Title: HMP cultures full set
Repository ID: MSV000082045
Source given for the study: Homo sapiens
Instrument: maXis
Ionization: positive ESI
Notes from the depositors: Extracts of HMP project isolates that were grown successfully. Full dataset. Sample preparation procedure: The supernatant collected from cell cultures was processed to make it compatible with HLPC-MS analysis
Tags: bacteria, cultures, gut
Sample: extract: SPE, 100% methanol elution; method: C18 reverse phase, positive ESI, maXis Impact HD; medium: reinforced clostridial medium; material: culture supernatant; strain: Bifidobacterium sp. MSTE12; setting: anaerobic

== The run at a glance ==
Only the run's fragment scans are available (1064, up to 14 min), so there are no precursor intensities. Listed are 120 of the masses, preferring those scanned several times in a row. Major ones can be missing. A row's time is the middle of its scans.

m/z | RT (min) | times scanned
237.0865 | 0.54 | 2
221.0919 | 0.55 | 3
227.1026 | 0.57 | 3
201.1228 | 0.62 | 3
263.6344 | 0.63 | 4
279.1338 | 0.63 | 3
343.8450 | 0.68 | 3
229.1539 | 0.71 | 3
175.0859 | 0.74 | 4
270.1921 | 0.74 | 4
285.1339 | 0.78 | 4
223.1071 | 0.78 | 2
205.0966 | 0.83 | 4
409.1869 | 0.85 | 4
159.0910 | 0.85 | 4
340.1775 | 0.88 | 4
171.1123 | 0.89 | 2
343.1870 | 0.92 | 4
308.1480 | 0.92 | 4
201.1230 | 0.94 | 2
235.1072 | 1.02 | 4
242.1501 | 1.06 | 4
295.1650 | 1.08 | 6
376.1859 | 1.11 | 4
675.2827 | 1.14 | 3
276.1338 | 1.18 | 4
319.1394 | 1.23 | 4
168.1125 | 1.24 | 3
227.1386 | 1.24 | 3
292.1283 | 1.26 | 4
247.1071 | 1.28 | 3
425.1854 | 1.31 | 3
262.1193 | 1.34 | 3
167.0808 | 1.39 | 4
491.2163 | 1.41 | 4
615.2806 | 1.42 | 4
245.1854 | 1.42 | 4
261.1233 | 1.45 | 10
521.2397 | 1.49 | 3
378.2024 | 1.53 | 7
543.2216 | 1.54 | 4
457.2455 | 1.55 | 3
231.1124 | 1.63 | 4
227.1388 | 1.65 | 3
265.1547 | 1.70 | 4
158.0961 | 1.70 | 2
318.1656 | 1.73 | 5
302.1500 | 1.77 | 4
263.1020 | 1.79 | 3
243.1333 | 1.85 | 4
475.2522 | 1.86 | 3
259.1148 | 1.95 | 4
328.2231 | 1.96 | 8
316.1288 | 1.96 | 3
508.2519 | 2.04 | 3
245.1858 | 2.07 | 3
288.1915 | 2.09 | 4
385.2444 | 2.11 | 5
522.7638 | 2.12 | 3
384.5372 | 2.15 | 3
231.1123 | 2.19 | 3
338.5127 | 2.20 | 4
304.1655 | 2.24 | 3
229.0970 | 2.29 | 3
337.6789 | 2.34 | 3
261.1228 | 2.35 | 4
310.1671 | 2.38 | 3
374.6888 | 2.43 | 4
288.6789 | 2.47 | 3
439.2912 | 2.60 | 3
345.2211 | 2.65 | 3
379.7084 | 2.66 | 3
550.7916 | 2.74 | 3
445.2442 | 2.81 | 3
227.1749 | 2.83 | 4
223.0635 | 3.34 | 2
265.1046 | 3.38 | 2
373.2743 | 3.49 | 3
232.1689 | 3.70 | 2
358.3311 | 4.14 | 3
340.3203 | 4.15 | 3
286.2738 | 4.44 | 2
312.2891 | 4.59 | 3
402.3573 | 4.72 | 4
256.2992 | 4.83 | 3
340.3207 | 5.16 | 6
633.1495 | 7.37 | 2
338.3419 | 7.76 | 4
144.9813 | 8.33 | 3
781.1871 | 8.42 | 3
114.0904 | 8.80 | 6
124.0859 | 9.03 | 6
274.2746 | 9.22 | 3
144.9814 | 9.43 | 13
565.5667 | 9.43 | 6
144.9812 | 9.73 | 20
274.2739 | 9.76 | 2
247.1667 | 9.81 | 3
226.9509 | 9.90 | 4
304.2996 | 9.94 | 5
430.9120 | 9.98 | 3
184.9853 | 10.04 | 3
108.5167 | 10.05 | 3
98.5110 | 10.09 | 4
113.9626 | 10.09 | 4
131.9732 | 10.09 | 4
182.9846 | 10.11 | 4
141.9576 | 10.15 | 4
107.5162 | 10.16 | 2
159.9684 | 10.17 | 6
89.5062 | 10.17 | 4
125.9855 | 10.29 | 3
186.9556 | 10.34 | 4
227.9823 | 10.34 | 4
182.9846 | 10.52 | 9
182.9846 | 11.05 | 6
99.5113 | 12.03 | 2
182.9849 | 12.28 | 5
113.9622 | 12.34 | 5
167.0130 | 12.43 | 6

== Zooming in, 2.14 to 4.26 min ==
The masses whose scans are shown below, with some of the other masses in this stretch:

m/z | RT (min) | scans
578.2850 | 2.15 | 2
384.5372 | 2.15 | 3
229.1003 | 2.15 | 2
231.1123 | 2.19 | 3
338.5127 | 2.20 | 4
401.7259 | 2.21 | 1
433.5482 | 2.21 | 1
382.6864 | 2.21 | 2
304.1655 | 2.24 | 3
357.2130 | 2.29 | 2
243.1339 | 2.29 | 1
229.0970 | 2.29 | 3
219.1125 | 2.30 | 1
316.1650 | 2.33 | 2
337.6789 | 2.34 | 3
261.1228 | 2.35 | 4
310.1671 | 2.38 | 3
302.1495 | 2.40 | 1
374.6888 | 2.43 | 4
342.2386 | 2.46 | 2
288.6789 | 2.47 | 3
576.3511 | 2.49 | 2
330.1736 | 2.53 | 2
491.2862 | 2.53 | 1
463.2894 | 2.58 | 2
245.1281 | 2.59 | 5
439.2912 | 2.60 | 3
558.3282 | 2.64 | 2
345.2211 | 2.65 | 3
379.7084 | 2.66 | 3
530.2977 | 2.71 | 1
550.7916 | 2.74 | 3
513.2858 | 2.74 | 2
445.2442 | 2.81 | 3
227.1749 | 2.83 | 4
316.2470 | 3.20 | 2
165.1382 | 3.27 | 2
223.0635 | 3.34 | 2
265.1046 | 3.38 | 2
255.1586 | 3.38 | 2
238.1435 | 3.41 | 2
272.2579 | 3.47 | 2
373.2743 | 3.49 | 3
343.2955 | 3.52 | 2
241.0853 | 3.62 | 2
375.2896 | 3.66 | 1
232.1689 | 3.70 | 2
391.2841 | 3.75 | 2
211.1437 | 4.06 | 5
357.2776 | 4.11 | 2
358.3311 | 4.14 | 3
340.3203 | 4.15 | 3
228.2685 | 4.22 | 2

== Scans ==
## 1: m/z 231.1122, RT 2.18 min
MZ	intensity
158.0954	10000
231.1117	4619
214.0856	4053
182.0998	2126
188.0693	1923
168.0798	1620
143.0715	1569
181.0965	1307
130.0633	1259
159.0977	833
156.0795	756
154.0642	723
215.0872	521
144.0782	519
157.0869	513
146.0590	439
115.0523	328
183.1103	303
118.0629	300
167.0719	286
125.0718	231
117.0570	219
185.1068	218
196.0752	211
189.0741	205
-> Formula C13H14N2O2, ion [M+H]+. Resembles Tetrahydroharman-3-carboxylic acid (CC1NC(C(=O)O)Cc2c1[nH]c1ccccc21) but not peak for peak; possibly an isomer.
Assigned peaks: 130.0633 C9H8N+ | 143.0715 C10H9N+• | 146.0590 C9H8NO+ (loss of C4H7NO) | 154.0642 C11H8N+ (loss of C2H7NO2) | 156.0795 C11H10N+ (loss of C2H5NO2) | 158.0954 C11H12N+ (loss of C2H3NO2) | 168.0798 C12H10N+ (loss of CH5NO2) | 185.1068 C12H13N2+ (loss of CH2O2) | 188.0693 C11H10NO2+ (loss of C2H5N) | 196.0752 C13H10NO+ (loss of H2O + NH3) | 214.0856 C13H12NO2+ (loss of NH3)

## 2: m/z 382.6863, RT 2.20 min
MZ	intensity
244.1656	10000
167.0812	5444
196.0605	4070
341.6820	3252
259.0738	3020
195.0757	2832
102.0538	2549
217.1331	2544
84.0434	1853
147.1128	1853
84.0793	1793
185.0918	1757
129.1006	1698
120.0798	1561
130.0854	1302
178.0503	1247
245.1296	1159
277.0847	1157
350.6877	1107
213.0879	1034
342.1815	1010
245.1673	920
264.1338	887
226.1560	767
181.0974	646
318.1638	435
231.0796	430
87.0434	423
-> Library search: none. No confident formula. Small ions: 120.0798 C8H10N+, 102.0538 C4H8NO2+, 84.0793 C5H10N+. Commonly read as 120.0798 (phenylalanine immonium), 84.0793 (lysine or pipecolate immonium), though other structures fit.

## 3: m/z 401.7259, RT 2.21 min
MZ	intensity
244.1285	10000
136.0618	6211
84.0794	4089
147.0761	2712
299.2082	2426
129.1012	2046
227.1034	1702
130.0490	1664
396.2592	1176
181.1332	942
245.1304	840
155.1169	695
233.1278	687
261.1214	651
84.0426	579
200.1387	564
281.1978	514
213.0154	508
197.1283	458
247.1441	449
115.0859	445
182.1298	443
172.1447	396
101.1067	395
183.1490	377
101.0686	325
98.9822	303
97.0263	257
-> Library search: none. No confident formula. Small ions: 130.0490 C5H8NO3+, 84.0794 C5H10N+. Commonly read as 84.0794 (lysine or pipecolate immonium), though other structures fit.

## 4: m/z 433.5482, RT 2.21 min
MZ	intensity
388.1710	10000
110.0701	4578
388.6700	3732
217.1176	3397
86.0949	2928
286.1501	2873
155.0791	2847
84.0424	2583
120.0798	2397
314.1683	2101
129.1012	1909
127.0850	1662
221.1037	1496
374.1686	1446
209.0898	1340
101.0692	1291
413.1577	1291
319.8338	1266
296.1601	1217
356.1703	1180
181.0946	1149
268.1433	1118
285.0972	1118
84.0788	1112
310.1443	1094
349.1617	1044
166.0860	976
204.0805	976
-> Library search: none. No confident formula. Small ions: 120.0798 C8H10N+, 101.0692 C4H9N2O+, 86.0949 C5H12N+. Commonly read as 120.0798 (phenylalanine immonium), 86.0949 (leucine or isoleucine immonium), though other structures fit.

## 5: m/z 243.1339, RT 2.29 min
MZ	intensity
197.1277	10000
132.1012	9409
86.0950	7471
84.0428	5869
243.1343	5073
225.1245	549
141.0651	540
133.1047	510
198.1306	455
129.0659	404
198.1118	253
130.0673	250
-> Ion C11H19N2O4+, likely [M+H]+ of C11H18N2O4; structure open. Confidence 0.82.
Assigned peaks: 84.0428 C4H6NO+ | 86.0950 C5H12N+ | 129.0659 C5H9N2O2+ | 132.1012 C6H14NO2+ | 141.0651 C6H9N2O2+ | 197.1277 C10H17N2O2+ (loss of CH2O2) | 243.1343 C11H19N2O4+ (precursor)
Possible structures for C11H18N2O4 [M+H]+ (probability): 3-(5-butan-2-yl-3,6-dioxopiperazin-2-yl)propanoic acid, CCC(C)C1NC(=O)C(CCC(=O)O)NC1=O 7% | PyroglutamylIsoleucine, CCC(C)C(NC(=O)C1CCC(=O)N1)C(=O)O 6% | Pyroglutamylleucine, CC(C)CC(NC(=O)C1CCC(=O)N1)C(=O)O 5% | something else 82%

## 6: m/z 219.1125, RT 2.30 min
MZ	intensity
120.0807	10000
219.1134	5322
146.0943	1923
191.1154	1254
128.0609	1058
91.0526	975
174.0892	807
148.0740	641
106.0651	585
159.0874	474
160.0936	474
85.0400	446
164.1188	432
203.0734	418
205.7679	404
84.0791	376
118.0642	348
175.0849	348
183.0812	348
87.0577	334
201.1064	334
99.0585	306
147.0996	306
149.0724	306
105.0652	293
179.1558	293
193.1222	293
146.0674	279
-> Ion formula C12H15N2O2+; adduct and structure open. Confidence 1.00. Likely class: Carboxylic acids and derivatives.
Assigned peaks: 85.0400 C3H5N2O+ | 91.0526 C7H7+ | 106.0651 C7H8N+ | 120.0807 C8H10N+ (loss of C4H5NO2) | 128.0609 C10H8+• | 148.0740 C9H10NO+ (loss of C3H5NO) | 174.0892 C11H12NO+ (loss of CH3NO) | 219.1134 C12H15N2O2+ (precursor)
Possible structures for C12H14N2O2 [M+H]+ (probability): Cyclo(L-Phe-Ala), CC1NC(=O)C(Cc2ccccc2)NC1=O 46% | something else 54%

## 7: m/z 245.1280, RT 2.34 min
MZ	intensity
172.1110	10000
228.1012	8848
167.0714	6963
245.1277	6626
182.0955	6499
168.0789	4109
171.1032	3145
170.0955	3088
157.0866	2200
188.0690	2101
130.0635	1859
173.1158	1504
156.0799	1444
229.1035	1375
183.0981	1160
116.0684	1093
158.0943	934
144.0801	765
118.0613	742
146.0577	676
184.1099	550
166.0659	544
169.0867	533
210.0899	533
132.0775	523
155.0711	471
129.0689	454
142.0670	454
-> Ion formula C14H17N2O2+; adduct and structure open. Confidence 1.00.
Assigned peaks: 129.0689 C10H9+ | 130.0635 C9H8N+ | 144.0801 C10H10N+ | 156.0799 C11H10N+ (loss of C3H7NO2) | 157.0866 C11H11N+• | 167.0714 C12H9N+• | 168.0789 C12H10N+ (loss of C2H7NO2) | 170.0955 C12H12N+ (loss of C2H5NO2) | 171.1032 C12H13N+• | 172.1110 C12H14N+ (loss of C2H3NO2) | 182.0955 C13H12N+ (loss of CH5NO2) | 184.1099 C13H14N+ (loss of CH3NO2) | 188.0690 C11H10NO2+ (loss of C3H7N) | 210.0899 C14H12NO+ (loss of H2O + NH3) | 228.1012 C14H14NO2+ (loss of NH3) | 245.1277 C14H17N2O2+ (precursor)

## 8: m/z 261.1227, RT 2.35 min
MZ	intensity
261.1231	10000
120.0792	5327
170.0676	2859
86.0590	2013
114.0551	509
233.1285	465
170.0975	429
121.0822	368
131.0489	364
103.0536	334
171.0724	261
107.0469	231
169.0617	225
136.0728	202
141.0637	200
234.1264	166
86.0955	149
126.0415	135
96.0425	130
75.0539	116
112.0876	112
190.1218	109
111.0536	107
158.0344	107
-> C14H16N2O3, [M+H]+: cyclo(Phe-4-Hyp) or an isomer (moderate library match). O=C1NC(Cc2ccccc2)C(=O)N2CC(O)CC12. Compound class: Organic acids and derivatives / Carboxylic acids and derivatives.
Assigned peaks: 103.0536 C8H7+ | 114.0551 C5H8NO2+ | 120.0792 C8H10N+ | 131.0489 C9H7O+ | 170.0676 C7H10N2O3+• | 233.1285 C13H17N2O2+ (loss of CO) | 261.1231 C14H17N2O3+ (precursor)

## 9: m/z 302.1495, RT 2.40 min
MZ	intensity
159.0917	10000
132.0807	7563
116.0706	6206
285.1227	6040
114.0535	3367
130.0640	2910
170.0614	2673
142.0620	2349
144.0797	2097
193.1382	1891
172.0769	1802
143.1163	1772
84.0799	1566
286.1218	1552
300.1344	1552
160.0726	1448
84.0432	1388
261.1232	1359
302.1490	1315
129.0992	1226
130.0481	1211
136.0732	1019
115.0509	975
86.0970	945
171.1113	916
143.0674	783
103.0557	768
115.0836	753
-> [M+H]+ of C16H19N3O3: trp-pro, NC(Cc1c[nH]c2ccccc12)C(=O)N1CCCC1C(=O)O, or an isomer much like it. Confidence 0.97.
Assigned peaks: 84.0432 C4H6NO+ | 84.0799 C5H10N+ | 86.0970 C5H12N+ | 114.0535 C5H8NO2+ | 116.0706 C5H10NO2+ | 130.0481 C5H8NO3+ | 130.0640 C9H8N+ | 132.0807 C9H10N+ | 143.1163 C7H15N2O+ | 144.0797 C10H10N+ | 159.0917 C10H11N2+ | 171.1113 C8H15N2O2+ | 261.1232 C14H17N2O3+ (loss of C2H3N) | 285.1227 C16H17N2O3+ (loss of NH3) | 302.1490 C16H20N3O3+ (precursor)

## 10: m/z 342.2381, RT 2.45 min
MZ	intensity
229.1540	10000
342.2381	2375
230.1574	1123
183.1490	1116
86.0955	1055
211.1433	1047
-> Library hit: diprotin A; C17H31N3O4; [M+H]+; C1CC(C(=O)NC(C(=O)O)C(C)CC)N(C(=O)C(N)C(C)CC)C1. Isomers are not excluded.
Assigned peaks: 86.0955 C5H12N+ | 183.1490 C10H19N2O+ | 211.1433 C11H19N2O2+ | 229.1540 C11H21N2O3+ | 342.2381 C17H32N3O4+ (precursor)

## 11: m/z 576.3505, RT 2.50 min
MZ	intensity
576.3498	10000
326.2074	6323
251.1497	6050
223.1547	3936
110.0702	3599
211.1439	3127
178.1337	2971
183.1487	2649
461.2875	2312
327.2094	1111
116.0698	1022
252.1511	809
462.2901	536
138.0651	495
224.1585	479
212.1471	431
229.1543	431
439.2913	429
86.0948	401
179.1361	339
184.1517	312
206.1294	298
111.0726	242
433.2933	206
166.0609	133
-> Ion C28H46N7O6+, likely [M+H]+ of C28H45N7O6; structure open. Confidence 1.00. Likely class: Polypeptides.
Assigned peaks: 86.0948 C5H12N+ | 110.0702 C5H8N3+ | 116.0698 C5H10NO2+ | 138.0651 C6H8N3O+ | 178.1337 C10H16N3+ | 183.1487 C10H19N2O+ | 211.1439 C11H19N2O2+ | 223.1547 C11H19N4O+ | 229.1543 C11H21N2O3+ | 251.1497 C12H19N4O2+ | 576.3498 C28H46N7O6+ (precursor)
Possible structures for C28H45N7O6 [M+H]+ (probability): CC(C)CC(NC(=O)C1CCCN1C(=O)C(CC(C)C)NC(=O)C(N)Cc1cnc[nH]1)C(=O)N1CCCC1C(=O)O 13% | CCC(C)C(NC(=O)C1CCCN1C(=O)C(NC(=O)C(N)Cc1cnc[nH]1)C(C)CC)C(=O)N1CCCC1C(=O)O (in silico) 4% | CCC(C)C(NC(=O)C(N)Cc1cnc[nH]1)C(=O)N1CCCC1C(=O)NC(CC(C)C)C(=O)N1CCCC1C(=O)O (in silico) 3% | something else 80%

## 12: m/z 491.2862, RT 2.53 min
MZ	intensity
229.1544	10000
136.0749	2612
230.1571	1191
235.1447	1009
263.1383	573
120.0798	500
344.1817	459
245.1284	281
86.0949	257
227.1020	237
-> Ion C25H39N4O6+, likely [M+H]+ of C25H38N4O6; structure open. Confidence 0.97. Likely class: Carboxylic acids and derivatives.
Assigned peaks: 120.0798 C8H10N+ | 136.0749 C8H10NO+ | 229.1544 C11H21N2O3+ | 235.1447 C13H19N2O2+ | 263.1383 C14H19N2O3+
Possible structures for C25H38N4O6 [M+H]+ (probability): tyrosyl-l-valyl-l-prolyl-l-leucine, CC(C)CC(NC(=O)C1CCCN1C(=O)C(NC(=O)C(N)Cc1ccc(O)cc1)C(C)C)C(=O)O 46% | CCC(C)C(NC(=O)C1CCCN1C(=O)C(NC(=O)C(N)Cc1ccc(O)cc1)C(C)C)C(=O)O (in silico) 9% | something else 45%

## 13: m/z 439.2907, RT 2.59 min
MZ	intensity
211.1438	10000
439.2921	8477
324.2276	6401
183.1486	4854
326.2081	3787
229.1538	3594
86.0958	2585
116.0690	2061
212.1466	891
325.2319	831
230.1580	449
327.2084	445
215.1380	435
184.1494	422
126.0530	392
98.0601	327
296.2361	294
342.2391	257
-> Ion C22H39N4O5+, likely [M+H]+ of C22H38N4O5; structure open. Confidence 0.98. Likely class: Polypeptides.
Assigned peaks: 86.0958 C5H12N+ | 183.1486 C10H19N2O+ | 211.1438 C11H19N2O2+ | 215.1380 C10H19N2O3+ | 229.1538 C11H21N2O3+ | 324.2276 C17H30N3O3+ | 439.2921 C22H39N4O5+ (precursor)
Possible structures for C22H38N4O5 [M+H]+ (probability): CC(C)CC(N)C(=O)N1CCCC1C(=O)NC(CC(C)C)C(=O)N1CCCC1C(=O)O (in silico) 7% | CCC(C)C(N)C(=O)N1CCCC1C(=O)NC(CC(C)C)C(=O)N1CCCC1C(=O)O (in silico) 4% | CCC(C)C(NC(=O)C1CCCN1C(=O)C(N)CC(C)C)C(=O)N1CCCC1C(=O)O (in silico) 3% | something else 86%

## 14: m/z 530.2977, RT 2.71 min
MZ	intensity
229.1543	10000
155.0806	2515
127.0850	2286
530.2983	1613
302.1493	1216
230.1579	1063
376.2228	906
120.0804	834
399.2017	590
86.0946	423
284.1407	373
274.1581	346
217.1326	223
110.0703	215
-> Ion C27H40N5O6+, likely [M+H]+ of C27H39N5O6; structure open. Confidence 0.98. Likely class: Polypeptides.
Assigned peaks: 120.0804 C8H10N+ | 127.0850 C6H11N2O+ | 155.0806 C7H11N2O2+ | 229.1543 C11H21N2O3+ | 302.1493 C16H20N3O3+ | 530.2983 C27H40N5O6+ (precursor)
Possible structures for C27H39N5O6 [M+H]+ (probability): CCC(C)C(NC(=O)C1CCCN1C(=O)C(Cc1ccccc1)NC(=O)C1CCCN1C(=O)CN)C(=O)O 49% | CC(C)CC(NC(=O)C1CCCN1C(=O)C(Cc1ccccc1)NC(=O)C1CCCN1C(=O)CN)C(=O)O 21% | something else 30%

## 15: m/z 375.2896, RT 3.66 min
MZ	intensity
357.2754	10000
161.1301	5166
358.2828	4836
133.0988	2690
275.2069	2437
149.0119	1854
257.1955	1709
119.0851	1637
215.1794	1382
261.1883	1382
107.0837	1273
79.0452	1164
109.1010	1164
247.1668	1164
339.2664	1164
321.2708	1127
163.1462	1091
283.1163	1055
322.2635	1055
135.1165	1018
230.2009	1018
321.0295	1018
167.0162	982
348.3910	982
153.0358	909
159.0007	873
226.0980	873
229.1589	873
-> Ion formula C24H39O3+; adduct and structure open. Confidence 1.00. Likely class: Steroids and steroid derivatives.
Assigned peaks: 107.0837 C8H11+ | 109.1010 C8H13+ | 119.0851 C9H11+ | 135.1165 C10H15+ | 163.1462 C12H19+ | 215.1794 C16H23+ | 229.1589 C16H21O+ | 230.2009 C17H26+• | 247.1668 C16H23O2+ | 322.2635 C24H34+• | 339.2664 C24H35O+ (loss of 2 H2O) | 357.2754 C24H37O2+ (loss of H2O) | 358.2828 C24H38O2+•

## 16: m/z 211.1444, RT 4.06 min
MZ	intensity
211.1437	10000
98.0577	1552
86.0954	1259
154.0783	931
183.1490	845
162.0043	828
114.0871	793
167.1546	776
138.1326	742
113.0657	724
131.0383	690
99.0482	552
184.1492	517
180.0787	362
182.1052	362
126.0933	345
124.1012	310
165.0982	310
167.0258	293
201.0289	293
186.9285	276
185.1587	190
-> Ion formula C11H19N2O2+; adduct and structure open.

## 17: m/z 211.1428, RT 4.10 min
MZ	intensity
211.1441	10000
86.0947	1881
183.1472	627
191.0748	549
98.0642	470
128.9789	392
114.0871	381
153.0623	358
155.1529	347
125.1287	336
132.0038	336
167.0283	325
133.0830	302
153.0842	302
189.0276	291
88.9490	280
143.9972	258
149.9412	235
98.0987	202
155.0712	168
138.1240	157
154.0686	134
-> Tentatively Cyclo(proline-leucine), CC(C)CC1NC(=O)C2CCCN2C1=O or a related isomer (C11H18N2O2, [M+H]+).

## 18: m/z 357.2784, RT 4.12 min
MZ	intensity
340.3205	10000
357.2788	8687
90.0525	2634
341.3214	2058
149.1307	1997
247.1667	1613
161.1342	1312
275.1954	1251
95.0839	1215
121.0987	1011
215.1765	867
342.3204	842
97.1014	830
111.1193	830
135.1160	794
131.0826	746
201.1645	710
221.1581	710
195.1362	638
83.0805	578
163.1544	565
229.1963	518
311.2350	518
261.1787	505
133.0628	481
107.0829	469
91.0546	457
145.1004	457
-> Ion formula C24H37O2+; adduct and structure open. This scan alone may not settle the call. Some main peaks are unassigned, so the spectrum may be mixed.

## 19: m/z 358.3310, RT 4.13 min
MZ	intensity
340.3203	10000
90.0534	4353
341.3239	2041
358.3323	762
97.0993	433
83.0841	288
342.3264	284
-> Ion C21H44NO3+, likely [M+H]+ of C21H43NO3; structure open. Confidence 0.97. Likely class: Carboxylic acids and derivatives.
Assigned peaks: 90.0534 C3H8NO2+ | 340.3203 C21H42NO2+ (loss of H2O) | 358.3323 C21H44NO3+ (precursor)

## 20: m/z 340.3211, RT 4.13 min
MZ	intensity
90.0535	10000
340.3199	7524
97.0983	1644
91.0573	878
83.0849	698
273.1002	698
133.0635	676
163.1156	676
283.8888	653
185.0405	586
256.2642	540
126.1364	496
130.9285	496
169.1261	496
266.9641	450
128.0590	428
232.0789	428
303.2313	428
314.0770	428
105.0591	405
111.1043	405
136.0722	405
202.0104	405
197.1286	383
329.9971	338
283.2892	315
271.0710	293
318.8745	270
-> Appears at about the same time as scan 19, and together they fit one molecule, C21H43NO3, as [M+H]+ there and [M+H-H2O]+ here. So this ion is probably C21H42NO2+.
Assigned peaks: 83.0849 C6H11+ | 90.0535 C3H8NO2+ | 256.2642 C16H34NO+ (loss of C5H8O) | 340.3199 C21H42NO2+ (precursor)

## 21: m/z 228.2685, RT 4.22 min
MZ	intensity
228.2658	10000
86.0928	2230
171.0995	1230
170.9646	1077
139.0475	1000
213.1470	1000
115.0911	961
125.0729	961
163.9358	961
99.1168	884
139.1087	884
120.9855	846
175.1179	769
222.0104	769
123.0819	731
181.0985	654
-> Ion formula probably C15H34N+.

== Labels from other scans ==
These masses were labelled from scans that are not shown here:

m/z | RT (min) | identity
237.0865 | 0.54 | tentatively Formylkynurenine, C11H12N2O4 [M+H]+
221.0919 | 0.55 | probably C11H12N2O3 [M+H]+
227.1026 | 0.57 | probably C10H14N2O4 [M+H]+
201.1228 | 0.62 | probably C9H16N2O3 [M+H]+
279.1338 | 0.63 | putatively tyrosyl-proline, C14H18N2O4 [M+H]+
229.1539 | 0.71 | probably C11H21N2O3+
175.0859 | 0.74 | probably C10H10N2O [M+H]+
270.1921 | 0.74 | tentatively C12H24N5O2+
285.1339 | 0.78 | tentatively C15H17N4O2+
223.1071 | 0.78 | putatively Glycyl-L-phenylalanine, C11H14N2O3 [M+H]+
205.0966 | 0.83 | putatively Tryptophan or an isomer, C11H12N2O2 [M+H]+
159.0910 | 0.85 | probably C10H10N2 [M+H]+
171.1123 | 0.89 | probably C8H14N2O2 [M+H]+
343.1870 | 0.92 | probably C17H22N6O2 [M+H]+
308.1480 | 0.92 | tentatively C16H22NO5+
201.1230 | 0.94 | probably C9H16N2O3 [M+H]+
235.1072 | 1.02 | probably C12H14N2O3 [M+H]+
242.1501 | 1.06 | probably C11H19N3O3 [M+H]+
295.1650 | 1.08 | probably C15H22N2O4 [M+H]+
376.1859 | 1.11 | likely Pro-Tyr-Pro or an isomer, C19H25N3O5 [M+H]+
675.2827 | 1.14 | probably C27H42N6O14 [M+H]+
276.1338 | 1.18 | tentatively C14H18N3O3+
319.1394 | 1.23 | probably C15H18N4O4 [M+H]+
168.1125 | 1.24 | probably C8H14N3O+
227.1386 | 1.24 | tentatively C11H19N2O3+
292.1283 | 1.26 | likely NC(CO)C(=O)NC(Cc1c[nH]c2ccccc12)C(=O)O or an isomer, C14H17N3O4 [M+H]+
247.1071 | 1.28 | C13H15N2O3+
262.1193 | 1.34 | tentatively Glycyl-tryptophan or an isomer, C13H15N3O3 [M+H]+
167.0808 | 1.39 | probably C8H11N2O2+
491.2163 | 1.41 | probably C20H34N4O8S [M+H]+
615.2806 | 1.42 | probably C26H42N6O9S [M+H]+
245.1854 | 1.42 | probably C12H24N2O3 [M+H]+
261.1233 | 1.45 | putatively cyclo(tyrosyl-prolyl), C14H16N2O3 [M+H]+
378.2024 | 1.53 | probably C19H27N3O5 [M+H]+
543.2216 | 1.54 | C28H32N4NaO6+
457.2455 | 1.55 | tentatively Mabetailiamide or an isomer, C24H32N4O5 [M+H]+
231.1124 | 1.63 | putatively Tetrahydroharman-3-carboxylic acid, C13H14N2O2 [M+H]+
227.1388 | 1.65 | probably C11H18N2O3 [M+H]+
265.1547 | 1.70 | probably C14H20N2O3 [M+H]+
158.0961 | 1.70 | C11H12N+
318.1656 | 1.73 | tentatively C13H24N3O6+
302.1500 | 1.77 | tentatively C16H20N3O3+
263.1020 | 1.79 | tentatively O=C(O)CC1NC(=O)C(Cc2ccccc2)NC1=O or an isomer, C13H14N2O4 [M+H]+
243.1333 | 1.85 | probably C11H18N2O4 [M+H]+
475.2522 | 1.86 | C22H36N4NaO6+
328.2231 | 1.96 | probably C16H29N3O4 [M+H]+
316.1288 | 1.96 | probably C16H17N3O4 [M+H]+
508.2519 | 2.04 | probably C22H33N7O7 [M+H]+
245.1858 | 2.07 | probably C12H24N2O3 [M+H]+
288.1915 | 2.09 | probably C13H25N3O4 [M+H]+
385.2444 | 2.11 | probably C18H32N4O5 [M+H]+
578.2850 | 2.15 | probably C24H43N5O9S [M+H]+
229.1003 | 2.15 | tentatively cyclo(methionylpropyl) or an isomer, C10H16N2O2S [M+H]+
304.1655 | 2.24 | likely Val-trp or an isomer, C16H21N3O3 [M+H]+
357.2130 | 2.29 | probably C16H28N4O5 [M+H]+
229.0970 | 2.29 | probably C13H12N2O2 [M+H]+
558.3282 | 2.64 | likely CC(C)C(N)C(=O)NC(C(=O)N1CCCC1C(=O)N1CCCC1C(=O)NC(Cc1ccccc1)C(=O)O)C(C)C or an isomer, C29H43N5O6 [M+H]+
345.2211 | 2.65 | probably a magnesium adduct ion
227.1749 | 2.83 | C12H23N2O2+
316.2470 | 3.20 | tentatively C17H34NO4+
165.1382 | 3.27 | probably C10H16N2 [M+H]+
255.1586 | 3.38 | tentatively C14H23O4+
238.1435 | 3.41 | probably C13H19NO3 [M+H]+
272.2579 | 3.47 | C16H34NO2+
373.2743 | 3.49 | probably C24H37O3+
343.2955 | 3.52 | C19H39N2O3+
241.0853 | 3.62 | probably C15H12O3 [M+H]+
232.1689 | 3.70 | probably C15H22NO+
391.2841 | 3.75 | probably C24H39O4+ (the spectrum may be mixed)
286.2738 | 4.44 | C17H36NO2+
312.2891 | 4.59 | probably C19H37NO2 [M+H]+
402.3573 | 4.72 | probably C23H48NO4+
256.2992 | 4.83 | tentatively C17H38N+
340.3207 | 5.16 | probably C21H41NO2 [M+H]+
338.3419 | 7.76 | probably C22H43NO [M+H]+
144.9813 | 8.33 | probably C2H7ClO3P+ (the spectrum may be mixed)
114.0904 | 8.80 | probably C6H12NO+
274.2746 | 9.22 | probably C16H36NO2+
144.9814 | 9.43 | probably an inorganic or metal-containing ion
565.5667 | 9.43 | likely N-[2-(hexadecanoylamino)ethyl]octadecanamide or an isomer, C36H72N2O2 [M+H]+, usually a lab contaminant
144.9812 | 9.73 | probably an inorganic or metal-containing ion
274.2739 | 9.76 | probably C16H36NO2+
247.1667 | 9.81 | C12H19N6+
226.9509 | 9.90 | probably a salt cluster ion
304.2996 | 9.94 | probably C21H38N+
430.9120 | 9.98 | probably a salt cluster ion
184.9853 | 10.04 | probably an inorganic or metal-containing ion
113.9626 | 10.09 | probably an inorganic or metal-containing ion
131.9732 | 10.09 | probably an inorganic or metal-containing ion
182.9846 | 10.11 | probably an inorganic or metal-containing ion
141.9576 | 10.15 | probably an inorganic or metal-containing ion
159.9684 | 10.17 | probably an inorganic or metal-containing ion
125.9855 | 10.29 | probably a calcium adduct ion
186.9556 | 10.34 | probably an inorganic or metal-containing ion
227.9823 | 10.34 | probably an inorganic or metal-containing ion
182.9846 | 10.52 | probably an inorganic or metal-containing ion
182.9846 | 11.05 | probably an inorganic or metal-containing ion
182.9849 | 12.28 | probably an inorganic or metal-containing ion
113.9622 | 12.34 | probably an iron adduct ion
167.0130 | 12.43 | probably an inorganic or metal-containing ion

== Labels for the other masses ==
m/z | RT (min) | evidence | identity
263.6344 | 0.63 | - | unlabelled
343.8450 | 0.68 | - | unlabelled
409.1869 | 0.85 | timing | probably [2M+H]+ of the molecule that gives 205.0966 (putatively Tryptophan or an isomer)
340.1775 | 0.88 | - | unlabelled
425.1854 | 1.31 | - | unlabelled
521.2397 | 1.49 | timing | probably [2M+H]+ of the molecule that gives 261.1233 (putatively cyclo(tyrosyl-prolyl))
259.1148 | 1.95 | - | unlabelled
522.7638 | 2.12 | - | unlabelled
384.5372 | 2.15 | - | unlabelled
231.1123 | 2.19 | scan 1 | tentatively Tetrahydroharman-3-carboxylic acid or an isomer, C13H14N2O2 [M+H]+
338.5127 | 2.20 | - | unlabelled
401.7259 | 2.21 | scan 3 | unlabelled
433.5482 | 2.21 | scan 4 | unlabelled
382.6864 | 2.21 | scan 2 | unlabelled
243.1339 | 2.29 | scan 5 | probably C11H18N2O4 [M+H]+
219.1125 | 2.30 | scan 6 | C12H15N2O2+
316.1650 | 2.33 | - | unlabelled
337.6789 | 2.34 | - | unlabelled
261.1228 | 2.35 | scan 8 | tentatively cyclo(Phe-4-Hyp) or an isomer, C14H16N2O3 [M+H]+
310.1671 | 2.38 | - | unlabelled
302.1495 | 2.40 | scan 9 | trp-pro or an isomer, C16H19N3O3 [M+H]+
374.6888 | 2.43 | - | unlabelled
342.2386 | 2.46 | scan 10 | putatively diprotin A or an isomer, C17H31N3O4 [M+H]+
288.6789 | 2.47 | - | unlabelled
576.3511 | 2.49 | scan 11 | probably C28H45N7O6 [M+H]+
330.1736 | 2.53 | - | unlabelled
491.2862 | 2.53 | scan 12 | probably C25H38N4O6 [M+H]+
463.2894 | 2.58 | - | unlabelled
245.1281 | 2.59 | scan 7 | C14H17N2O2+
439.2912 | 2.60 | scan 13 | probably C22H38N4O5 [M+H]+
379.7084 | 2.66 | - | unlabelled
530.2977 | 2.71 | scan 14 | probably C27H39N5O6 [M+H]+
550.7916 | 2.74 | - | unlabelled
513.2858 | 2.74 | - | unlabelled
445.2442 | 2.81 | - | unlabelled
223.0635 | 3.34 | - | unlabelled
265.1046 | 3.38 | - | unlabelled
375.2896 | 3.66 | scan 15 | C24H39O3+
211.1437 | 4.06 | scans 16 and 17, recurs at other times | tentatively Cyclo(proline-leucine) or an isomer, C11H18N2O2 [M+H]+ (perhaps background, or a peak's tail)
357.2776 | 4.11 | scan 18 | probably C24H37O2+ (the spectrum may be mixed)
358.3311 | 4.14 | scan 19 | probably C21H43NO3 [M+H]+
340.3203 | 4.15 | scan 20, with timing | probably [M+H-H2O]+ of the molecule that gives 358.3311 (C21H43NO3)
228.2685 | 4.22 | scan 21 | tentatively C15H34N+
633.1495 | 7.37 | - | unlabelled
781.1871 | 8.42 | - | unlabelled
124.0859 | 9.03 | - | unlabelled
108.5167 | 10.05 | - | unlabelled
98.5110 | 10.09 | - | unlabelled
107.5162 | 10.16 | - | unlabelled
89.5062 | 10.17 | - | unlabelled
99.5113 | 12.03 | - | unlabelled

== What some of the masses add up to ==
- At 0.83 min, 2 masses probably come from one molecule, putatively Tryptophan or an isomer (C11H12N2O2): 205.0966 [M+H]+ and 409.1869 [2M+H]+.
- At 1.45 min, 2 masses probably come from one molecule, putatively cyclo(tyrosyl-prolyl) (C14H16N2O3): 261.1233 [M+H]+ and 521.2397 [2M+H]+.
- At 4.14 min, 2 masses probably come from one molecule, C21H43NO3: 358.3311 [M+H]+ and 340.3203 [M+H-H2O]+.